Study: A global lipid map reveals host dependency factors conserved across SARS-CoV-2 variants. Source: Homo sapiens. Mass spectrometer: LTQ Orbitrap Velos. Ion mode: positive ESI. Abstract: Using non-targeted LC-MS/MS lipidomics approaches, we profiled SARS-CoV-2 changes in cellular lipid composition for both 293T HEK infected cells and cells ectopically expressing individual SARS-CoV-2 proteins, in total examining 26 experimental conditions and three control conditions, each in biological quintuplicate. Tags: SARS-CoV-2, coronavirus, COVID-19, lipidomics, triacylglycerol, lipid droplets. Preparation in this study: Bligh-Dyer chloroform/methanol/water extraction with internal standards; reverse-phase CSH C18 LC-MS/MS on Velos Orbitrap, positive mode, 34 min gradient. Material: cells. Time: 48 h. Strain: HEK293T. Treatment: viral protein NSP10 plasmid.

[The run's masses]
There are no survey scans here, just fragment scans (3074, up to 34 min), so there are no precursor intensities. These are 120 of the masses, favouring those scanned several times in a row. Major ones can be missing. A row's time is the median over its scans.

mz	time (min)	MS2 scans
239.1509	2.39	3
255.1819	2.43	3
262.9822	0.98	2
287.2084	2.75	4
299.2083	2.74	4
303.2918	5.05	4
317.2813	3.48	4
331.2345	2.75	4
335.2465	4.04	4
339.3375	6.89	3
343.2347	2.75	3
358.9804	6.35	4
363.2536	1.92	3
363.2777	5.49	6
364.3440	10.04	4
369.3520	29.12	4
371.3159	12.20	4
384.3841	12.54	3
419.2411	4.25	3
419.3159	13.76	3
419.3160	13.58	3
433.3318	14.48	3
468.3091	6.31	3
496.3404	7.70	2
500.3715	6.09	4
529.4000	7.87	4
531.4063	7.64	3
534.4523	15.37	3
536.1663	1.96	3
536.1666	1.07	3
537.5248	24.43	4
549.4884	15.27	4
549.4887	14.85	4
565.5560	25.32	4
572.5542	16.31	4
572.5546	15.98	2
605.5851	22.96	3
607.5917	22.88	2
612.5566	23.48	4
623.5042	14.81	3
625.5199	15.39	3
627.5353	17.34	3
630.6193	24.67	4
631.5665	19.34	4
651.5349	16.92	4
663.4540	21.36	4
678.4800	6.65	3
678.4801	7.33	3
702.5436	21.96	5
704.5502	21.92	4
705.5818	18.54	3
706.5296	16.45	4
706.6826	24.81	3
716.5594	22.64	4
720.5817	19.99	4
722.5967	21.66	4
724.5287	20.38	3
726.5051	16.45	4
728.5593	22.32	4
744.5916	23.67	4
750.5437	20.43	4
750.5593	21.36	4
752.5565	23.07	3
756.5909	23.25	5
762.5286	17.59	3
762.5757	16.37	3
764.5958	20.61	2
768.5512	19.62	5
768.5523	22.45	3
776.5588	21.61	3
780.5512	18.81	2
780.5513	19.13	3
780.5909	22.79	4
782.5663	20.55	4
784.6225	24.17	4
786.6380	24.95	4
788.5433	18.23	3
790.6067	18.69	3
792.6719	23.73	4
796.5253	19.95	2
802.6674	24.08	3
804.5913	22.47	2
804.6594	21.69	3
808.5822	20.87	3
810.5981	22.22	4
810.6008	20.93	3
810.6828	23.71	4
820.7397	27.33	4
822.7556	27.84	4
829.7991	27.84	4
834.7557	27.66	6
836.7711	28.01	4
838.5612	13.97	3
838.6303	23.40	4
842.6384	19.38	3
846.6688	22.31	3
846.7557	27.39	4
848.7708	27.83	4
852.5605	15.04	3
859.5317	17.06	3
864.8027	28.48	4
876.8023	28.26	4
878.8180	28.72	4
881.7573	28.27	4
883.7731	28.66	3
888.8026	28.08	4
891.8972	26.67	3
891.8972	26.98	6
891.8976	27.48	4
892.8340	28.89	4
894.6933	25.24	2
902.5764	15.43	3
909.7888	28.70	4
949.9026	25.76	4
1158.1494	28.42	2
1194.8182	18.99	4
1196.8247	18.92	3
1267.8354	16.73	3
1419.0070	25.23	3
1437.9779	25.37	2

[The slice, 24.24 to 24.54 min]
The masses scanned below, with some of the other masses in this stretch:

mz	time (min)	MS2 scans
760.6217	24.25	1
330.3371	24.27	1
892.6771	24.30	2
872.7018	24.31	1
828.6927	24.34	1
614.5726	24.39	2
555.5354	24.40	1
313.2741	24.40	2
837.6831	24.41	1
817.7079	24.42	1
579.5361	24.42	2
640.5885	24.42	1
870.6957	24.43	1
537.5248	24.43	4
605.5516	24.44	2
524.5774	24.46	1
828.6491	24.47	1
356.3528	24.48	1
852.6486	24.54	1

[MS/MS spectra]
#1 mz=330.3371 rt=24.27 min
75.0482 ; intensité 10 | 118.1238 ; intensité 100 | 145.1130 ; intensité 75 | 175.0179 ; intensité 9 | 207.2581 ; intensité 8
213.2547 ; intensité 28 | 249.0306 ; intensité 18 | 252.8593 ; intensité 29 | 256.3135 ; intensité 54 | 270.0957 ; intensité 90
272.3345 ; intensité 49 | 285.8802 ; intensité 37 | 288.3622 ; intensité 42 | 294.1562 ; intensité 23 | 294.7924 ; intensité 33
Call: Best ion formula, uncertain: C20H44NO2+. Some main peaks are unassigned, so the spectrum may be mixed.

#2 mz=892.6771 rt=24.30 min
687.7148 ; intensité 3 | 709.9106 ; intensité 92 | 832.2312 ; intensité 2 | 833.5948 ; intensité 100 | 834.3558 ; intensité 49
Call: The ion is C50H96NNaO8P+. This scan alone may not settle the call. Some main peaks are unassigned, so the spectrum may be mixed.

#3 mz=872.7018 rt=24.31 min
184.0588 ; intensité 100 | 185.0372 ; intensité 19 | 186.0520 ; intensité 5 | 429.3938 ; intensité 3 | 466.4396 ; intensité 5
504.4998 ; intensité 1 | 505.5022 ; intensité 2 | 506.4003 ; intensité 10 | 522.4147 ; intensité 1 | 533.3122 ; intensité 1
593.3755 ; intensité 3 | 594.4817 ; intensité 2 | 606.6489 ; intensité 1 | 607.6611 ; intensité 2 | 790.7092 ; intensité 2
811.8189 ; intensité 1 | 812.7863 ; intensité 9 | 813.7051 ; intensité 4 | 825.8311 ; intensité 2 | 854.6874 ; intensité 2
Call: Best ion formula, uncertain: C50H97NO8P+. The selected precursor is its M+2 isotope peak.

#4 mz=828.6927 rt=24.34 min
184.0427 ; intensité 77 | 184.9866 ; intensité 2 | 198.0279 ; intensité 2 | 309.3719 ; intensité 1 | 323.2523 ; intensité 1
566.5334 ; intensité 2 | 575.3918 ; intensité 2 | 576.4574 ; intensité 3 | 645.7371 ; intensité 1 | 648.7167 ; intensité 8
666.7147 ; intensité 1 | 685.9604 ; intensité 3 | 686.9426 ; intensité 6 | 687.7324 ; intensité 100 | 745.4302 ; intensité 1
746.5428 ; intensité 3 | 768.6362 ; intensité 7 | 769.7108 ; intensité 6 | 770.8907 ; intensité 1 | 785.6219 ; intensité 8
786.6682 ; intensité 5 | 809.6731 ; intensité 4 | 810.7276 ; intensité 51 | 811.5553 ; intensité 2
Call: Best ion formula, uncertain: C48H94NO9+. This scan alone may not settle the call. Some main peaks are unassigned, so the spectrum may be mixed.

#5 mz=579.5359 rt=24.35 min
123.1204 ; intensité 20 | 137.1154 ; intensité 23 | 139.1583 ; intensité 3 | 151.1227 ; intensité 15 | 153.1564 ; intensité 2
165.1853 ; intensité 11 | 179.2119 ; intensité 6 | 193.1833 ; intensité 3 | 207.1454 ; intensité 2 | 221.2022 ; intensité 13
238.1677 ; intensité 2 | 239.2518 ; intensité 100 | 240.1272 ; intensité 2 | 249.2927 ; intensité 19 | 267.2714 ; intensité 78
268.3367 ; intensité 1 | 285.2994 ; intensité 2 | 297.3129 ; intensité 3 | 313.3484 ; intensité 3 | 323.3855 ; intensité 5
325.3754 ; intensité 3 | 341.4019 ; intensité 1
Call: The ion is C37H71O4+. This scan alone may not settle the call. Some main peaks are unassigned, so the spectrum may be mixed.

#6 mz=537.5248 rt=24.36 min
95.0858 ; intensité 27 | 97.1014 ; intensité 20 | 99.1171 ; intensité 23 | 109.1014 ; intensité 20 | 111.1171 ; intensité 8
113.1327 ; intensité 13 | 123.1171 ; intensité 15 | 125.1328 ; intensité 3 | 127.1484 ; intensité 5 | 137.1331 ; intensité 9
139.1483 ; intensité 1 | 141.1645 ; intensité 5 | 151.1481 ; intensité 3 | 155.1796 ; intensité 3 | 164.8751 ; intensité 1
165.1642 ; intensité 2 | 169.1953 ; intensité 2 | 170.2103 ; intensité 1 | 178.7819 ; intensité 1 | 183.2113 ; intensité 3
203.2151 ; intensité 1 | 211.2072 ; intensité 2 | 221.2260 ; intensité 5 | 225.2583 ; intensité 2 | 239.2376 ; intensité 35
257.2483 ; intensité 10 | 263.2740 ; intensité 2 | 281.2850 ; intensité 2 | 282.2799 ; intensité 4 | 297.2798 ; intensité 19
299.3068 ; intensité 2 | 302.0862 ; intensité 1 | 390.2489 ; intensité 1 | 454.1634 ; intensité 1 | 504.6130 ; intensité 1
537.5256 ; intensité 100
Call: Formula candidates: C35H69O3+, score 0.90. If right, neutral C35H68O3, [M+H]+. Under C35H69O3+: fragments: 297.2798 C19H37O2+, 281.2850 C19H37O+, 263.2740 C19H35+, 257.2483 C16H33O2+, 239.2376 C16H31O+, 225.2583 C16H33+, 221.2260 C16H29+, 183.2113 C13H27+, 169.1953 C12H25+, 165.1642 C12H21+, 155.1796 C11H23+, 151.1481 C11H19+, 141.1645 C10H21+, 139.1483 C10H19+, 137.1331 C10H17+, 127.1484 C9H19+, 125.1328 C9H17+, 123.1171 C9H15+, 113.1327 C8H17+, 111.1171 C8H15+, 109.1014 C8H13+, 99.1171 C7H15+, 97.1014 C7H13+, 95.0858 C7H11+. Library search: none.

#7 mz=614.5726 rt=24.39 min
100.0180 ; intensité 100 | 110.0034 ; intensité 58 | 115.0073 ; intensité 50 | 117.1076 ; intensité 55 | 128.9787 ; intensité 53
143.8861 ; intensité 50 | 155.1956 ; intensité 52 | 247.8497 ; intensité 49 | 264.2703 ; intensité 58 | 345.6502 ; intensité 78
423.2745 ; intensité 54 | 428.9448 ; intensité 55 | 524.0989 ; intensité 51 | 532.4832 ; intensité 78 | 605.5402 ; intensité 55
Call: Best ion formula, uncertain: C37H76NO5+.

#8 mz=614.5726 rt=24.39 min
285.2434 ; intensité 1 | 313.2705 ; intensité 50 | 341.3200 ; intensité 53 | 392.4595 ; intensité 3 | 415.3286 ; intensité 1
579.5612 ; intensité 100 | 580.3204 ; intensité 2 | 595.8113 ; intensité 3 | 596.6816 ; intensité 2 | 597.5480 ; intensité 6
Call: Best ion formula, uncertain: C37H76NO5+. This scan alone may not settle the call.

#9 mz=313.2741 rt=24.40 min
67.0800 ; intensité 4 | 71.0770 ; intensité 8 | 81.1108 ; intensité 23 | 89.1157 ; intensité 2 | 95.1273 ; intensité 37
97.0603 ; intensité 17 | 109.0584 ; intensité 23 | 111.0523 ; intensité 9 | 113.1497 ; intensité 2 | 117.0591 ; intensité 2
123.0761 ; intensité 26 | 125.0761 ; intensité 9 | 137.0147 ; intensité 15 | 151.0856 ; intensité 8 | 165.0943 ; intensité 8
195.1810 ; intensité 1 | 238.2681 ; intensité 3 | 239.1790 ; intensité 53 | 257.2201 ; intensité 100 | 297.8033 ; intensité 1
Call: The ion is C19H37O3+. This scan alone may not settle the call. Some main peaks are unassigned, so the spectrum may be mixed.

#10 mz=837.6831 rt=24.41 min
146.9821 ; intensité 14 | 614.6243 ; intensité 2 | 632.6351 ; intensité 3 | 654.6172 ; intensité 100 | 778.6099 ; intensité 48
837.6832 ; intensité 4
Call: Likely the lipid SM 42:1;O2 (C47H95N2O6P, [M+Na]+). Estimated probability 0.83.
Fragment ions:
146.9821 C2H5NaO4P+
778.6099 C44H86NNaO6P+
837.6832 C47H95N2NaO6P+ precursor

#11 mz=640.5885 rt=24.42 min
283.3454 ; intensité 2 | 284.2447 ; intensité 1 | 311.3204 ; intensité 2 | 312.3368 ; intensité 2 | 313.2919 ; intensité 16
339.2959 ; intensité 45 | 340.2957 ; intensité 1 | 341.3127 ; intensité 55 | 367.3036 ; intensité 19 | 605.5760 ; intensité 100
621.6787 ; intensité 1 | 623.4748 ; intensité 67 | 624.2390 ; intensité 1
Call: The ion is C39H78NO5+. Some main peaks are unassigned, so the spectrum may be mixed.

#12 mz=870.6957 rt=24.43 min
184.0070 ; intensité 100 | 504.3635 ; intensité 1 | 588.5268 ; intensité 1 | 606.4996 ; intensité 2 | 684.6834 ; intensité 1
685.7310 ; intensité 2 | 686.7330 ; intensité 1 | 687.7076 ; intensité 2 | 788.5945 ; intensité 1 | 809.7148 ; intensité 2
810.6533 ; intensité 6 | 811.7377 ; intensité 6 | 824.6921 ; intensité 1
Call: The ion is C50H97NO8P+. Estimated probability 0.91. Class: Glycerophospholipids. This scan alone may not settle the call.

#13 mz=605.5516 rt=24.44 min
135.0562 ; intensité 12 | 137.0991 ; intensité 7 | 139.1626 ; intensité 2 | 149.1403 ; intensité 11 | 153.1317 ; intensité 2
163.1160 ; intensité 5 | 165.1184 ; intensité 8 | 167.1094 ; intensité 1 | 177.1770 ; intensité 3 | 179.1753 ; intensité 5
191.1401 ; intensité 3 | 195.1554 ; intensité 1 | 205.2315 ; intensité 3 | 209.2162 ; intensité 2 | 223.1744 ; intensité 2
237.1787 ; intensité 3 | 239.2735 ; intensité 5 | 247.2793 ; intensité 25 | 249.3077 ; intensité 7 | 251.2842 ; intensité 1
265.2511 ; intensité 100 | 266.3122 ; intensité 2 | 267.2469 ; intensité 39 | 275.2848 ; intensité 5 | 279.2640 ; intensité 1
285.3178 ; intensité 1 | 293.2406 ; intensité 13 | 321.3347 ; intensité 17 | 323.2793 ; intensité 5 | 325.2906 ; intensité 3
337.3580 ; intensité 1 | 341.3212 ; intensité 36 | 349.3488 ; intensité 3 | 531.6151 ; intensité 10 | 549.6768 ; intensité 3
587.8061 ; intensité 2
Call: Best ion formula, uncertain: C39H73O4+. This scan alone may not settle the call.

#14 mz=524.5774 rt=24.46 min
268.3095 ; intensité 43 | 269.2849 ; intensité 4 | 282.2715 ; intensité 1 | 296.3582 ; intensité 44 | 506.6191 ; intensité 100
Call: Best ion formula, uncertain: C35H74NO+. This scan alone may not settle the call.

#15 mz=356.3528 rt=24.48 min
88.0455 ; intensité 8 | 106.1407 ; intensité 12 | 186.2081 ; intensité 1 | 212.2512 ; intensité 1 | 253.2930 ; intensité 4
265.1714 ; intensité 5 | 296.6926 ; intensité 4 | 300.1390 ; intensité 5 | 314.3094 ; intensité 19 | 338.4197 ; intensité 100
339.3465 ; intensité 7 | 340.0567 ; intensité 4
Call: The ion is C22H46NO2+. This scan alone may not settle the call. Some main peaks are unassigned, so the spectrum may be mixed.

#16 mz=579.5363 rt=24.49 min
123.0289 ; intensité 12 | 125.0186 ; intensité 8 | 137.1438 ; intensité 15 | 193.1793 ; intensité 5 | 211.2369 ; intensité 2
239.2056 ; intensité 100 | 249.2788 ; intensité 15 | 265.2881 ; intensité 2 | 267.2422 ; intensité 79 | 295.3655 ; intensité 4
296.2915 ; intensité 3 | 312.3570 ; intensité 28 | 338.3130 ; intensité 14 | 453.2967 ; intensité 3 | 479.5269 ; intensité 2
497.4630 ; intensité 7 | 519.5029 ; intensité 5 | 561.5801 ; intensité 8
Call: The ion is C37H71O4+. This scan alone may not settle the call.

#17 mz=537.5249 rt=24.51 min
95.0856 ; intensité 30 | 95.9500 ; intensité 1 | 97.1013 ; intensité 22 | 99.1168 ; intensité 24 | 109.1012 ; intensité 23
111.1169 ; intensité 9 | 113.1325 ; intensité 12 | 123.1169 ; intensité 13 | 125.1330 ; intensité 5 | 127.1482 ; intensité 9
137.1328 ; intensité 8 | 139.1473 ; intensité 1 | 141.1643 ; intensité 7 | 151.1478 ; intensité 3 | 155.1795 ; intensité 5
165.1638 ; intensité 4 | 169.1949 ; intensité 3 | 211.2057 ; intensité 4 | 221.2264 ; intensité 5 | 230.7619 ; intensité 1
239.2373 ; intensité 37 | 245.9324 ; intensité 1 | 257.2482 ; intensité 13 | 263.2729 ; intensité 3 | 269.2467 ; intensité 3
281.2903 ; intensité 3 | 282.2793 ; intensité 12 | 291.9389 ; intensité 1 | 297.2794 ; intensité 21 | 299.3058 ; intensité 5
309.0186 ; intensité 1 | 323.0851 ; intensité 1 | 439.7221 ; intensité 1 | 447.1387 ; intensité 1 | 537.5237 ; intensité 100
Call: Formula candidates: C35H69O3+, score 0.89. If right, neutral C35H68O3, [M+H]+. Under C35H69O3+: assigned product ions: 297.2794 C19H37O2+, 263.2729 C19H35+, 257.2482 C16H33O2+, 239.2373 C16H31O+, 221.2264 C16H29+, 211.2057 C14H27O+, 169.1949 C12H25+, 165.1638 C12H21+, 155.1795 C11H23+, 151.1478 C11H19+, 141.1643 C10H21+, 137.1328 C10H17+, 127.1482 C9H19+, 125.1330 C9H17+, 123.1169 C9H15+, 113.1325 C8H17+, 111.1169 C8H15+, 109.1012 C8H13+, 99.1168 C7H15+, 97.1013 C7H13+, 95.0856 C7H11+. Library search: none.

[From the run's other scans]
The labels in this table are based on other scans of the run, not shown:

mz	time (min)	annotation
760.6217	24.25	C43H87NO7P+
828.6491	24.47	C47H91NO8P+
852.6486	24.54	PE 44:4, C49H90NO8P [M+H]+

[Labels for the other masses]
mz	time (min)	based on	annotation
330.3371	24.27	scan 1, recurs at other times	tentatively C20H44NO2+ (the spectrum may be mixed) (perhaps background, or a peak's tail)
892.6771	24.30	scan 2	probably C50H96NNaO8P+ (the spectrum may be mixed)
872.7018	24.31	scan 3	perhaps an isotope peak of C50H97NO8P+
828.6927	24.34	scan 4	tentatively C48H94NO9+ (the spectrum may be mixed)
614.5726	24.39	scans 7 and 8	tentatively C37H76NO5+
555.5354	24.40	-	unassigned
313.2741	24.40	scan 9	probably C19H37O3+ (the spectrum may be mixed)
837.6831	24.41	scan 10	likely SM 42:1;O2, C47H95N2O6P [M+Na]+
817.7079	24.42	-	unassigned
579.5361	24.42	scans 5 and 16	probably C37H71O4+ (the spectrum may be mixed)
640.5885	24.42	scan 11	probably C39H78NO5+ (the spectrum may be mixed)
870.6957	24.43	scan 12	probably C50H97NO8P+
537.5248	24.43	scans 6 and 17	unassigned
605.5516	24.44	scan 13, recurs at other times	tentatively C39H73O4+ (perhaps background, or a peak's tail)
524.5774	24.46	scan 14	tentatively C35H74NO+
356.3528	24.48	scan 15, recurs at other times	probably C22H46NO2+ (the spectrum may be mixed) (perhaps background, or a peak's tail)